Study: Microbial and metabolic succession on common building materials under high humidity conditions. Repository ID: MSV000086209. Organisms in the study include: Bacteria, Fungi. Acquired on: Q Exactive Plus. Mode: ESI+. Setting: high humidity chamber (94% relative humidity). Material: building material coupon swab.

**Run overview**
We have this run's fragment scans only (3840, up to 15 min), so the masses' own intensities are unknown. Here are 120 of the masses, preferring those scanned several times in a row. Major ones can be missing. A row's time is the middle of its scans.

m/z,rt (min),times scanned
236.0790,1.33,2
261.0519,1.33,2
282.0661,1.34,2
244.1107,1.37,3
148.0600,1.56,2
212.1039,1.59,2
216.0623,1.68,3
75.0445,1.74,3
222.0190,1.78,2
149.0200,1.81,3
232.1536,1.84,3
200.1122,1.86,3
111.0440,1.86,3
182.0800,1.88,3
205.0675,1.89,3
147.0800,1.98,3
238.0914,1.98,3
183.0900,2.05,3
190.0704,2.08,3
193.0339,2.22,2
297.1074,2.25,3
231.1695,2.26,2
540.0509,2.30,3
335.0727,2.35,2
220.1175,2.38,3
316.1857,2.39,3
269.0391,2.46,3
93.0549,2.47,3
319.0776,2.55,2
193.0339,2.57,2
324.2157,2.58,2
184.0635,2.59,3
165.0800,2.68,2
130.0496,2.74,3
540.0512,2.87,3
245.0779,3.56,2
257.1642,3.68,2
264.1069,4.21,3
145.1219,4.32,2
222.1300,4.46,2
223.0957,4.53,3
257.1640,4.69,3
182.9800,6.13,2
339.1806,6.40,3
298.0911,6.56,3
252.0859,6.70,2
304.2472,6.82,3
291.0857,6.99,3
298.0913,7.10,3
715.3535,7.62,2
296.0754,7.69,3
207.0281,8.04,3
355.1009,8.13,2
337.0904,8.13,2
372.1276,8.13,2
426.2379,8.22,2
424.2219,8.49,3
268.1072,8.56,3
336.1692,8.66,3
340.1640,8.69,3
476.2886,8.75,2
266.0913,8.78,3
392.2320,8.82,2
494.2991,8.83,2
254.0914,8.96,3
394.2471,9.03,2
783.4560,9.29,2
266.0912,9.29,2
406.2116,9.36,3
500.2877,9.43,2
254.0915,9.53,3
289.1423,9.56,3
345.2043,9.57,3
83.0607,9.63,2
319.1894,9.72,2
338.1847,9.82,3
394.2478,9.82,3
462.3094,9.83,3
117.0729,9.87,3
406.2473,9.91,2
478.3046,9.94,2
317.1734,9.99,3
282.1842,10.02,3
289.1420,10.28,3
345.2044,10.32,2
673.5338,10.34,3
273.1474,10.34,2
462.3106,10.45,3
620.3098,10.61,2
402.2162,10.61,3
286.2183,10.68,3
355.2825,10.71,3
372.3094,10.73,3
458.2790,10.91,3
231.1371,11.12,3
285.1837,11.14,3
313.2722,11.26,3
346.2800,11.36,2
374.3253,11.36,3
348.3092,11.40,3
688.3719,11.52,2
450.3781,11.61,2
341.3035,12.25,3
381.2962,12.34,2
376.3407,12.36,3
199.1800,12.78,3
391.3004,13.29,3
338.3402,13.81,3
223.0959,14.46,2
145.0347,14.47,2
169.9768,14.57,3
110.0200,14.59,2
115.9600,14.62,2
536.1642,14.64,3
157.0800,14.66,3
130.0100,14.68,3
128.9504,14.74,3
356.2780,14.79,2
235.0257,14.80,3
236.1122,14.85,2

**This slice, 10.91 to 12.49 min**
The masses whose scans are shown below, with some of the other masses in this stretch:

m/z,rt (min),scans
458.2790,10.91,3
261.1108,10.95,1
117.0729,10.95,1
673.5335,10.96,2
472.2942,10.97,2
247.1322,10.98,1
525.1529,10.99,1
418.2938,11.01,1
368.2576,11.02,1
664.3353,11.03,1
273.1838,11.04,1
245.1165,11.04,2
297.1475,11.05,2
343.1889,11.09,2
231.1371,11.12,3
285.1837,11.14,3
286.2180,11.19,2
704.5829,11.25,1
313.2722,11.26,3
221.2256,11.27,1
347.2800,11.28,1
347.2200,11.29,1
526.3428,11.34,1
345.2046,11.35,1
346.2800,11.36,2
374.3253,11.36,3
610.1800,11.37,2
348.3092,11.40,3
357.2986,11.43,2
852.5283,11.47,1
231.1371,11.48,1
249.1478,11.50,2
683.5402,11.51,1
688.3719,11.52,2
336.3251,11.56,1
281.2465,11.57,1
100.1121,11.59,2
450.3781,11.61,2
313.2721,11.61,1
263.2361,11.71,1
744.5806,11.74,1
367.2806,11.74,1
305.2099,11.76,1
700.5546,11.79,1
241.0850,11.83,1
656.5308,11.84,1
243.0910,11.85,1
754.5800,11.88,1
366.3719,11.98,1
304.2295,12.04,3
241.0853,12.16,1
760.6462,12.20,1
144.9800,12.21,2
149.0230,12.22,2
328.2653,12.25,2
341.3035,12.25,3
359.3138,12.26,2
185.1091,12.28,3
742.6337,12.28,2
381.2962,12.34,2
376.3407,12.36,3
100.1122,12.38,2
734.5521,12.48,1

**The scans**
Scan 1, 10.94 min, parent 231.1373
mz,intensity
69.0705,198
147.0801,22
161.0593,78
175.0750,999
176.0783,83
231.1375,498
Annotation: Ion C15H19O2+, likely [M+H]+ of C15H18O2; structure open. Estimated probability 0.81.
Fragment ions: 69.0705 C5H9+; 161.0593 C10H9O2+ loss of C5H10; 175.0750 C11H11O2+ loss of C4H8; 231.1375 C15H19O2+ (precursor)

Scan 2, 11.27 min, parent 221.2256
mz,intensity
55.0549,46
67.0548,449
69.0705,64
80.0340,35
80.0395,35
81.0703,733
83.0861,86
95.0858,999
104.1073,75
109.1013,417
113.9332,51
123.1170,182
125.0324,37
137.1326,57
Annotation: Ion formula C16H29+; adduct and structure open. Estimated probability 1.00.
Fragment ions: 55.0549 C4H7+; 67.0548 C5H7+; 69.0705 C5H9+; 81.0703 C6H9+; 83.0861 C6H11+; 95.0858 C7H11+; 109.1013 C8H13+; 123.1170 C9H15+ loss of C7H14; 137.1326 C10H17+ loss of C6H12

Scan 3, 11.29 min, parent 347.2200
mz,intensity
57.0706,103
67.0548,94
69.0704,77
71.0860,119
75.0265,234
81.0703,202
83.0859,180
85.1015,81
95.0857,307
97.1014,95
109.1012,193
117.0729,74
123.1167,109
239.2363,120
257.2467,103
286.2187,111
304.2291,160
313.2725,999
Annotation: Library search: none. No confident formula. By mass alone: 123.1167 C9H15+, 109.1012 C8H13+, 97.1014 C7H13+, 95.0857 C7H11+, 85.1015 C6H13+, 83.0859 C6H11+, 81.0703 C6H9+, 71.0860 C5H11+, 69.0704 C5H9+, 67.0548 C5H7+, 57.0706 C4H9+.

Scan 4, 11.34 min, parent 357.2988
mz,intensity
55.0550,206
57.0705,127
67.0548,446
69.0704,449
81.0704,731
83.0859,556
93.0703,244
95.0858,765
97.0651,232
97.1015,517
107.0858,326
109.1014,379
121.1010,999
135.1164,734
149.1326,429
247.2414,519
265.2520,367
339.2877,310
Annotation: Lipid MG 18:1 (C21H40O4, [M+H]+); chains and positions are not fixed. Estimated probability 0.97.
Fragment ions: 55.0550 C4H7+; 57.0705 C4H9+; 67.0548 C5H7+; 69.0704 C5H9+; 81.0704 C6H9+; 83.0859 C6H11+; 93.0703 C7H9+; 95.0858 C7H11+; 97.0651 C6H9O+; 97.1015 C7H13+; 107.0858 C8H11+; 109.1014 C8H13+; 121.1010 C9H13+; 135.1164 C10H15+; 149.1326 C11H17+; 247.2414 C18H31+; 265.2520 C18H33O+ loss of C3H8O3

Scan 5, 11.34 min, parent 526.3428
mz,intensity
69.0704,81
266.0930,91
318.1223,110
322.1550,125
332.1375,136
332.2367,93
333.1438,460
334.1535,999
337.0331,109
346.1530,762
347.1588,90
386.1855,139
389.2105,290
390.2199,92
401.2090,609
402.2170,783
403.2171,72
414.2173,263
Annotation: Ion C34H44N3O2+, likely [M+H]+ of C34H43N3O2; structure open. Estimated probability 0.98.
Fragment ions: 69.0704 C5H9+; 266.0930 C15H12N3O2+; 318.1223 C19H16N3O2+; 322.1550 C19H20N3O2+; 332.2367 C24H30N+; 334.1535 C20H20N3O2+; 386.1855 C24H24N3O2+; 389.2105 C24H27N3O2+•; 401.2090 C25H27N3O2+•; 402.2170 C25H28N3O2+; 414.2173 C26H28N3O2+
Structure candidates for C34H43N3O2 [M+H]+, most likely first: C=CC(C)(C)c1[nH]c2c(CC=C(C)C)cc(CC=C(C)C)c(CC=C(C)C)c2c1C=c1[nH]c(=O)c(=C)[nH]c1=O (in silico) (0.13); not listed (0.87)

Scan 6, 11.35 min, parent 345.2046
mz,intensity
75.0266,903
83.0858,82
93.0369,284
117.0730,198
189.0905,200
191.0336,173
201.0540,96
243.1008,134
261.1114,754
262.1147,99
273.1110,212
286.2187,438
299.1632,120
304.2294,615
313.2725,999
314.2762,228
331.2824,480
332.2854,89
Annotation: Ion C21H29O4+, likely [M+H]+ of C21H28O4; structure open. Some main peaks are unassigned, so the spectrum may be mixed.

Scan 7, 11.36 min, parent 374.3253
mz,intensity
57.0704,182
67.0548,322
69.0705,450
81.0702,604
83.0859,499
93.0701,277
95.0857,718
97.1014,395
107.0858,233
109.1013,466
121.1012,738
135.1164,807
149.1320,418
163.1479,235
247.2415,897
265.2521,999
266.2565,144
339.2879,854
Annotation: Elutes with scan 4, and the two masses fit one molecule, C21H40O4, as [M+H]+ there and [M+NH4]+ here. Lipid MG 18:1 (C21H40O4, [M+NH4]+), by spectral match. Double-bond position and branching are not determined. Class: monoacylglycerol.
Fragment ions: 81.0702 C6H9+; 83.0859 C6H11+; 93.0701 C7H9+; 95.0857 C7H11+; 97.1014 C7H13+; 107.0858 C8H11+; 109.1013 C8H13+; 121.1012 C9H13+; 135.1164 C10H15+; 149.1320 C11H17+; 163.1479 C12H19+; 247.2415 C18H31+; 265.2521 C18H33O+; 339.2879 C21H39O3+ loss of H2O + NH3

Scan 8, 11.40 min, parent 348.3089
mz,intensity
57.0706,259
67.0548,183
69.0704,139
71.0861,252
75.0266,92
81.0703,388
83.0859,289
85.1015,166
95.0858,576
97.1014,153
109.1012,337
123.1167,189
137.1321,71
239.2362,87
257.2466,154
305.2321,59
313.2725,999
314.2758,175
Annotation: Level 3: C19H38O4 | [M+NH4]+ | MG 16:0 or isomer. (monoacylglycerol).
Fragment ions: 71.0861 C5H11+; 81.0703 C6H9+; 83.0859 C6H11+; 85.1015 C6H13+; 95.0858 C7H11+; 97.1014 C7H13+; 109.1012 C8H13+; 123.1167 C9H15+; 137.1321 C10H17+; 239.2362 C16H31O+; 257.2466 C16H33O2+ loss of C3H9NO2; 313.2725 C19H37O3+ loss of H2O + NH3

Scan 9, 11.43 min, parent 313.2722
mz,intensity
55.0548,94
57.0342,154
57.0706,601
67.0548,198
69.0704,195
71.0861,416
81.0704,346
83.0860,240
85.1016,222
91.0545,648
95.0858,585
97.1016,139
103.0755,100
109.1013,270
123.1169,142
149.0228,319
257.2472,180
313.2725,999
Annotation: Ion formula C19H37O3+; adduct and structure open. Estimated probability 1.00. Class: Glycerolipids.
Fragment ions: 55.0548 C4H7+; 57.0342 C3H5O+; 57.0706 C4H9+; 67.0548 C5H7+; 69.0704 C5H9+; 71.0861 C5H11+; 81.0704 C6H9+; 83.0860 C6H11+; 85.1016 C6H13+; 91.0545 C7H7+; 95.0858 C7H11+; 97.1016 C7H13+; 103.0755 C5H11O2+; 109.1013 C8H13+; 123.1169 C9H15+; 257.2472 C16H33O2+ loss of C3H4O; 313.2725 C19H37O3+ (precursor)

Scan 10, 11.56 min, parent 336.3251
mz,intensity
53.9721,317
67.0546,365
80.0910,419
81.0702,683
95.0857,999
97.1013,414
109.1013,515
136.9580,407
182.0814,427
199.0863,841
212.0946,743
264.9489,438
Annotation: Tentative composition C22H42NO+. Some main peaks are unassigned, so the spectrum may be mixed.

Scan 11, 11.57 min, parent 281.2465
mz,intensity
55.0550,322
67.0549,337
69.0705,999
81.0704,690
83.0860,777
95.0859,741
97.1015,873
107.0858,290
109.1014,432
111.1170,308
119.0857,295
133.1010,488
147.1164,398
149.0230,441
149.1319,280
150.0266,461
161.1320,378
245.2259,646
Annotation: Ion formula C18H33O2+; adduct and structure open. Estimated probability 1.00. Class: Fatty Acyls.
Fragment ions: 55.0550 C4H7+; 67.0549 C5H7+; 69.0705 C5H9+; 81.0704 C6H9+; 83.0860 C6H11+; 95.0859 C7H11+; 97.1015 C7H13+; 107.0858 C8H11+; 109.1014 C8H13+; 111.1170 C8H15+; 119.0857 C9H11+; 133.1010 C10H13+; 147.1164 C11H15+; 149.1319 C11H17+; 245.2259 C18H29+ loss of 2 H2O

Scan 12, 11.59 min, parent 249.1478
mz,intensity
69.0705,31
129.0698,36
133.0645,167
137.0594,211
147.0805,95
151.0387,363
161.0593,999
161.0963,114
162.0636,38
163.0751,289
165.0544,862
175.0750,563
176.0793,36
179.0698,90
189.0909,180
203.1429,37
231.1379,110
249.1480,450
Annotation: Ion formula C15H21O3+; adduct and structure open. Estimated probability 1.00.
Fragment ions: 133.0645 C9H9O+; 137.0594 C8H9O2+; 147.0805 C10H11O+; 151.0387 C8H7O3+ loss of C7H14; 161.0593 C10H9O2+ loss of C5H12O; 161.0963 C11H13O+ loss of C4H8O2; 163.0751 C10H11O2+ loss of C5H10O; 165.0544 C9H9O3+ loss of C6H12; 175.0750 C11H11O2+ loss of C4H10O; 179.0698 C10H11O3+ loss of C5H10; 189.0909 C12H13O2+ loss of C3H8O; 231.1379 C15H19O2+ loss of H2O; 249.1480 C15H21O3+ (precursor)

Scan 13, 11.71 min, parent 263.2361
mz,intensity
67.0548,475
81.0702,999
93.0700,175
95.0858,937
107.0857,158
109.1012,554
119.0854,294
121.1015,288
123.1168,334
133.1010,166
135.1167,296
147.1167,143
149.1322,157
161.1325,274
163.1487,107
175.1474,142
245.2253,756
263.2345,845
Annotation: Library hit: 2,4,6-Tri-tert-butylphenol; C18H30O; [M+H]+; CC(C)(C)c1cc(C(C)(C)C)c(O)c(C(C)(C)C)c1. (Benzene and substituted derivatives).
Fragment ions: 67.0548 C5H7+; 81.0702 C6H9+; 93.0700 C7H9+; 95.0858 C7H11+; 107.0857 C8H11+; 109.1012 C8H13+; 119.0854 C9H11+; 121.1015 C9H13+; 123.1168 C9H15+; 133.1010 C10H13+; 135.1167 C10H15+; 147.1167 C11H15+; 149.1322 C11H17+; 161.1325 C12H17+; 163.1487 C12H19+; 175.1474 C13H19+ loss of C5H12O; 245.2253 C18H29+ loss of H2O; 263.2345 C18H31O+ (precursor)

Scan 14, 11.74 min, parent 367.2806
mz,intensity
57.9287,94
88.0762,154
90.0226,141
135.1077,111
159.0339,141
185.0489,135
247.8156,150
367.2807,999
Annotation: Ion formula C20H40NaO4+; adduct and structure open. Another ion of the same compound would help confirm this.

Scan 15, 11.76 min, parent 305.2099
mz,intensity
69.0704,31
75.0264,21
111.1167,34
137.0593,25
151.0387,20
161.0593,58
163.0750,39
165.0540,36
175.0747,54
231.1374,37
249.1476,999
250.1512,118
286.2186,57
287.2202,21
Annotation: Tentative: Flavoglaucin (C19H28O3, [M+H]+), C(CCCC)CCc1c(O)cc(CC=C(C)C)c(O)c1C=O, or a close isomer. Could also be CCCC=CCCc1c(O)cc(CCC(C)C)c(O)c1C=O. Belongs to Prenol lipids.
Fragment ions: 137.0593 C8H9O2+; 151.0387 C8H7O3+; 161.0593 C10H9O2+; 163.0750 C10H11O2+; 165.0540 C9H9O3+; 175.0747 C11H11O2+; 231.1374 C15H19O2+ loss of C4H10O; 249.1476 C15H21O3+ loss of C4H8

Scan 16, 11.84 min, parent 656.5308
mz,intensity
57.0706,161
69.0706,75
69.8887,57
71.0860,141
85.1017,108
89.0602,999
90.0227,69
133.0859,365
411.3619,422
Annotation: Ion C34H74NO10+, likely [M+NH4]+ of C34H70O10; structure open. Estimated probability 0.96. Class: Organooxygen compounds.
Fragment ions: 57.0706 C4H9+; 69.0706 C5H9+; 71.0860 C5H11+; 85.1017 C6H13+
Structure candidates for C34H70O10 [M+NH4]+, most likely first: CCCCCCCCCCCCCCCCOCCOCCOCCOCCOCCOCCOCCOCCOCCO (0.51); not listed (0.49)

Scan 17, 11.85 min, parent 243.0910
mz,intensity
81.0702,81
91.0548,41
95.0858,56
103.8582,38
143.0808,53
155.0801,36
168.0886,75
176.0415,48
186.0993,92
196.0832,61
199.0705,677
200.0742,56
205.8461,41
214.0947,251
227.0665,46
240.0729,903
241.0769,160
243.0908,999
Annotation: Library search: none. No confident formula. By mass alone: 143.0808 C6H11N2O2+, 95.0858 C7H11+, 81.0702 C6H9+.

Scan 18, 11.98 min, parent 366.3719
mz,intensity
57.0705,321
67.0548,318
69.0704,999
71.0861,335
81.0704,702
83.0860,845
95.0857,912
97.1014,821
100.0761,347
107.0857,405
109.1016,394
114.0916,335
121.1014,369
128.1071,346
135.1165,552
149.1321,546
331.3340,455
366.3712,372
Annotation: Ion C24H48NO+, likely [M+H]+ of C24H47NO; structure open. Estimated probability 0.95. Class: Fatty Acyls.
Fragment ions: 57.0705 C4H9+; 67.0548 C5H7+; 69.0704 C5H9+; 71.0861 C5H11+; 81.0704 C6H9+; 83.0860 C6H11+; 95.0857 C7H11+; 97.1014 C7H13+; 100.0761 C5H10NO+; 107.0857 C8H11+; 109.1016 C8H13+; 114.0916 C6H12NO+; 121.1014 C9H13+; 128.1071 C7H14NO+; 135.1165 C10H15+; 149.1321 C11H17+; 366.3712 C24H48NO+ (precursor)

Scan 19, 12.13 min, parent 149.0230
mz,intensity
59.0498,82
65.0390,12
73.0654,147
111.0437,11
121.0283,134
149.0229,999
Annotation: Ion formula C8H5O3+; adduct and structure open.

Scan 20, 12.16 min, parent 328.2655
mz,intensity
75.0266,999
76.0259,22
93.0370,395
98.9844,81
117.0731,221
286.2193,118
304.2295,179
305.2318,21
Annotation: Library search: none. Formula candidates: C19H38NOS+, score 0.51. If right, neutral C19H37NOS, [M+H]+. Assuming C19H38NOS+: fragment formulas: 286.2193 C16H32NOS+, 117.0731 C6H13S+, 93.0370 C3H9OS+, 75.0266 C3H7S+. Precursor loses C3H6 to 286.2193.

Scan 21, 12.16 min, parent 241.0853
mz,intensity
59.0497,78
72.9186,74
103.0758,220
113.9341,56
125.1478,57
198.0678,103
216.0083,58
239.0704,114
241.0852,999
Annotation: Ion formula C15H13O3+; adduct and structure open.

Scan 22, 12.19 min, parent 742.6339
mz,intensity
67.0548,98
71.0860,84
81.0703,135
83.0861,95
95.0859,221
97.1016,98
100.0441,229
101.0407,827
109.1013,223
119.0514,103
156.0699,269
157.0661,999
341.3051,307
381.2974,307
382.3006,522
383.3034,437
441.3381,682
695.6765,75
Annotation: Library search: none. No confident formula. By mass alone: 109.1013 C8H13+, 97.1016 C7H13+, 95.0859 C7H11+, 83.0861 C6H11+, 81.0703 C6H9+, 71.0860 C5H11+, 67.0548 C5H7+.

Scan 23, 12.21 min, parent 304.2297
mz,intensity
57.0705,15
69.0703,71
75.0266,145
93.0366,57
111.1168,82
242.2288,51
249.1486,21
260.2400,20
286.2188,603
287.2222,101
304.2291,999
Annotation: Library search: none. Formula candidates: C16H34NO2S+, score 0.54. If right, neutral C16H33NO2S, [M+H]+. Assuming C16H34NO2S+: assigned ions: 286.2188 C16H32NOS+, 111.1168 C8H15+, 93.0366 C3H9OS+, 75.0266 C3H7S+, 69.0703 C5H9+.

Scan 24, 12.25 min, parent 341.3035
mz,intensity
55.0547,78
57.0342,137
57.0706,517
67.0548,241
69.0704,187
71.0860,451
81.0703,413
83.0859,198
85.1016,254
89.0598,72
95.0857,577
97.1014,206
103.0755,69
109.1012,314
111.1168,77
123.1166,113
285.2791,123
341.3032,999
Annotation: Ion formula C21H41O3+; adduct and structure open. Estimated probability 1.00. Class: Glycerolipids.
Fragment ions: 55.0547 C4H7+; 57.0342 C3H5O+; 57.0706 C4H9+; 67.0548 C5H7+; 69.0704 C5H9+; 71.0860 C5H11+; 81.0703 C6H9+; 83.0859 C6H11+; 85.1016 C6H13+; 95.0857 C7H11+; 97.1014 C7H13+; 103.0755 C5H11O2+; 109.1012 C8H13+; 111.1168 C8H15+; 123.1166 C9H15+; 285.2791 C18H37O2+ loss of C3H4O; 341.3032 C21H41O3+ (precursor)

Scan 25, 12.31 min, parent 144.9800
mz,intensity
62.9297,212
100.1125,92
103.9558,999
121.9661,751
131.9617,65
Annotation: Reads as inorganic or metal-containing ion. Estimated probability 0.80.

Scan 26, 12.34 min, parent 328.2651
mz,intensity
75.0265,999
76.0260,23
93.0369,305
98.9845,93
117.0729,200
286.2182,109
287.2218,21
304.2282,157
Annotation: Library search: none. Formula candidates: C19H38NOS+, score 0.34. Precursor loses C3H6 to 286.2182.

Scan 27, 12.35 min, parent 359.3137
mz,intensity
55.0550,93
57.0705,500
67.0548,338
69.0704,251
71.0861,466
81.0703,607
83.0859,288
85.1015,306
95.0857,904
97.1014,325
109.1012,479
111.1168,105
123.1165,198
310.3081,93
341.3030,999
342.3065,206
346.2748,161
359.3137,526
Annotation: MG 18:0, C21H42O4, [M+H]+ (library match). (monoacylglycerol).
Fragment ions: 55.0550 C4H7+; 57.0705 C4H9+; 67.0548 C5H7+; 69.0704 C5H9+; 71.0861 C5H11+; 81.0703 C6H9+; 83.0859 C6H11+; 85.1015 C6H13+; 95.0857 C7H11+; 97.1014 C7H13+; 109.1012 C8H13+; 111.1168 C8H15+; 123.1165 C9H15+; 359.3137 C21H43O4+ (precursor)

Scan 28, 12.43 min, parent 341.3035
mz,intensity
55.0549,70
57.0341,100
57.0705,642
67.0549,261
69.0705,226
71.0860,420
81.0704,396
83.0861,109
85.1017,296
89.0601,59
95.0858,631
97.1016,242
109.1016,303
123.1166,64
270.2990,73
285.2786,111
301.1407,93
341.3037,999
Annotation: Comes out with scan 27, and the two masses fit one molecule, C21H42O4, as [M+H]+ there and [M+H-H2O]+ here. Likely the lipid MG 18:0 (C21H42O4, [M+H-H2O]+). Estimated probability 0.80.
Fragment ions: 55.0549 C4H7+; 57.0341 C3H5O+; 57.0705 C4H9+; 67.0549 C5H7+; 69.0705 C5H9+; 71.0860 C5H11+; 81.0704 C6H9+; 83.0861 C6H11+; 85.1017 C6H13+; 95.0858 C7H11+; 97.1016 C7H13+; 109.1016 C8H13+; 123.1166 C9H15+; 285.2786 C18H37O2+ loss of C3H4O; 341.3037 C21H41O3+ (precursor)

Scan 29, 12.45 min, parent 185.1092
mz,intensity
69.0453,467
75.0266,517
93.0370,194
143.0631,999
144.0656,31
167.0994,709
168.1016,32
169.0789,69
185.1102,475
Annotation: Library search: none. No confident formula. Precursor loses H2O to 167.0994, C3H6 to 143.0631.

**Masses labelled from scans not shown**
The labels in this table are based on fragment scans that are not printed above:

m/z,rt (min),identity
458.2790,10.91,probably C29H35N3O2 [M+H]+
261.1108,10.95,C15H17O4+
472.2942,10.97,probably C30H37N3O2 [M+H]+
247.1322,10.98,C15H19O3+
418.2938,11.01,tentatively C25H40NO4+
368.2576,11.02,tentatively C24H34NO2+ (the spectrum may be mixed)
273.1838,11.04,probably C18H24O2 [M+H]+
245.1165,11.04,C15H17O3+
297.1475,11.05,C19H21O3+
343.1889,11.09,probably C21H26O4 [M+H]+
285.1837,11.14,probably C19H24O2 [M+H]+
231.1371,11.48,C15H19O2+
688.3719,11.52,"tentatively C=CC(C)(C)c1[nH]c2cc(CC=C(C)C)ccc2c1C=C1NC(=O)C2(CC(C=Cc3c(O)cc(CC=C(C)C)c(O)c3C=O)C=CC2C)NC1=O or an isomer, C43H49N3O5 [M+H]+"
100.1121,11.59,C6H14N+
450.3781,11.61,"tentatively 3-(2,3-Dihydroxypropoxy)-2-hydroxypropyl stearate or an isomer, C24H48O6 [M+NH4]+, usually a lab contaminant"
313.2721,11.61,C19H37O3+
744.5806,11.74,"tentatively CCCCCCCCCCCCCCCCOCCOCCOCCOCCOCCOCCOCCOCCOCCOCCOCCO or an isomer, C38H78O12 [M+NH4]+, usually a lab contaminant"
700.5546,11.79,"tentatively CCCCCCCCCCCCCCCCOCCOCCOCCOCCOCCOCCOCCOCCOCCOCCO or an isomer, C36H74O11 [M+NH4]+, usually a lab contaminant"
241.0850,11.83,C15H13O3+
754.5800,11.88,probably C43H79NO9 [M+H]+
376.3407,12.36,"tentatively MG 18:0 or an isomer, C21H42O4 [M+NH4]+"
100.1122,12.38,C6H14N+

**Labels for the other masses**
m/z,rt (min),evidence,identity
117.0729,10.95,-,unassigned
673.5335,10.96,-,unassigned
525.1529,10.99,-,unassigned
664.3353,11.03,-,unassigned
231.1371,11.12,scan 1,probably C15H18O2 [M+H]+
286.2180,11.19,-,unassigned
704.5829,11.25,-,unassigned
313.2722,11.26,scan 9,C19H37O3+
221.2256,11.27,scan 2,C16H29+
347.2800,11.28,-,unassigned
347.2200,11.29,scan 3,unassigned
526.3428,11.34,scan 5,probably C34H43N3O2 [M+H]+
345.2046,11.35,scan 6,probably C21H28O4 [M+H]+ (the spectrum may be mixed)
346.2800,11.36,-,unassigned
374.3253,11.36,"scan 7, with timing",probably [M+NH4]+ of the molecule that gives 357.2986 (MG 18:1)
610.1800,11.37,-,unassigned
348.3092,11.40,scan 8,"tentatively MG 16:0 or an isomer, C19H38O4 [M+NH4]+"
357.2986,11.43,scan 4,"MG 18:1, C21H40O4 [M+H]+"
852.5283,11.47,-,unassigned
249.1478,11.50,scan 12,C15H21O3+
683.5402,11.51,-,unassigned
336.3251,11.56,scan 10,tentatively C22H42NO+ (the spectrum may be mixed)
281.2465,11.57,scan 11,C18H33O2+
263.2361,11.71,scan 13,"putatively 2,4,6-Tri-tert-butylphenol, C18H30O [M+H]+, usually a lab contaminant"
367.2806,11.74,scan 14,probably C20H40NaO4+
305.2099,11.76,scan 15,"tentatively Flavoglaucin or an isomer, C19H28O3 [M+H]+"
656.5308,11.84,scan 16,probably C34H70O10 [M+NH4]+
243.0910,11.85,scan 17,unassigned
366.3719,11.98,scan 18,probably C24H47NO [M+H]+
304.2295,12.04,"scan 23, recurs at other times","unassigned (perhaps background, or a peak's tail)"
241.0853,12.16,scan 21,probably C15H13O3+
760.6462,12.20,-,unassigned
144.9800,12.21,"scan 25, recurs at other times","probably an inorganic or metal-containing ion (perhaps background, or a peak's tail)"
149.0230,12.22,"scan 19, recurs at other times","probably C8H5O3+ (perhaps background, or a peak's tail)"
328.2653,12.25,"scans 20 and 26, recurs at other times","unassigned (perhaps background, or a peak's tail)"
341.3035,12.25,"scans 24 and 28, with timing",probably [M+H-H2O]+ of the molecule that gives 359.3138 (putatively MG 18:0)
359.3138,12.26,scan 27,"putatively MG 18:0, C21H42O4 [M+H]+"
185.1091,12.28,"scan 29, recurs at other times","unassigned (perhaps background, or a peak's tail)"
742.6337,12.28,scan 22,unassigned
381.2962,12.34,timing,probably [M+Na]+ of the molecule that gives 359.3138 (putatively MG 18:0)
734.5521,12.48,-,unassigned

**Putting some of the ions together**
- At 11.43 min, 2 masses probably come from one molecule, MG 18:1 (C21H40O4): 357.2986 [M+H]+ and 374.3253 [M+NH4]+.
- At 12.26 min, 3 masses probably come from one molecule, putatively MG 18:0 (C21H42O4): 359.3138 [M+H]+, 381.2962 [M+Na]+ and 341.3035 [M+H-H2O]+.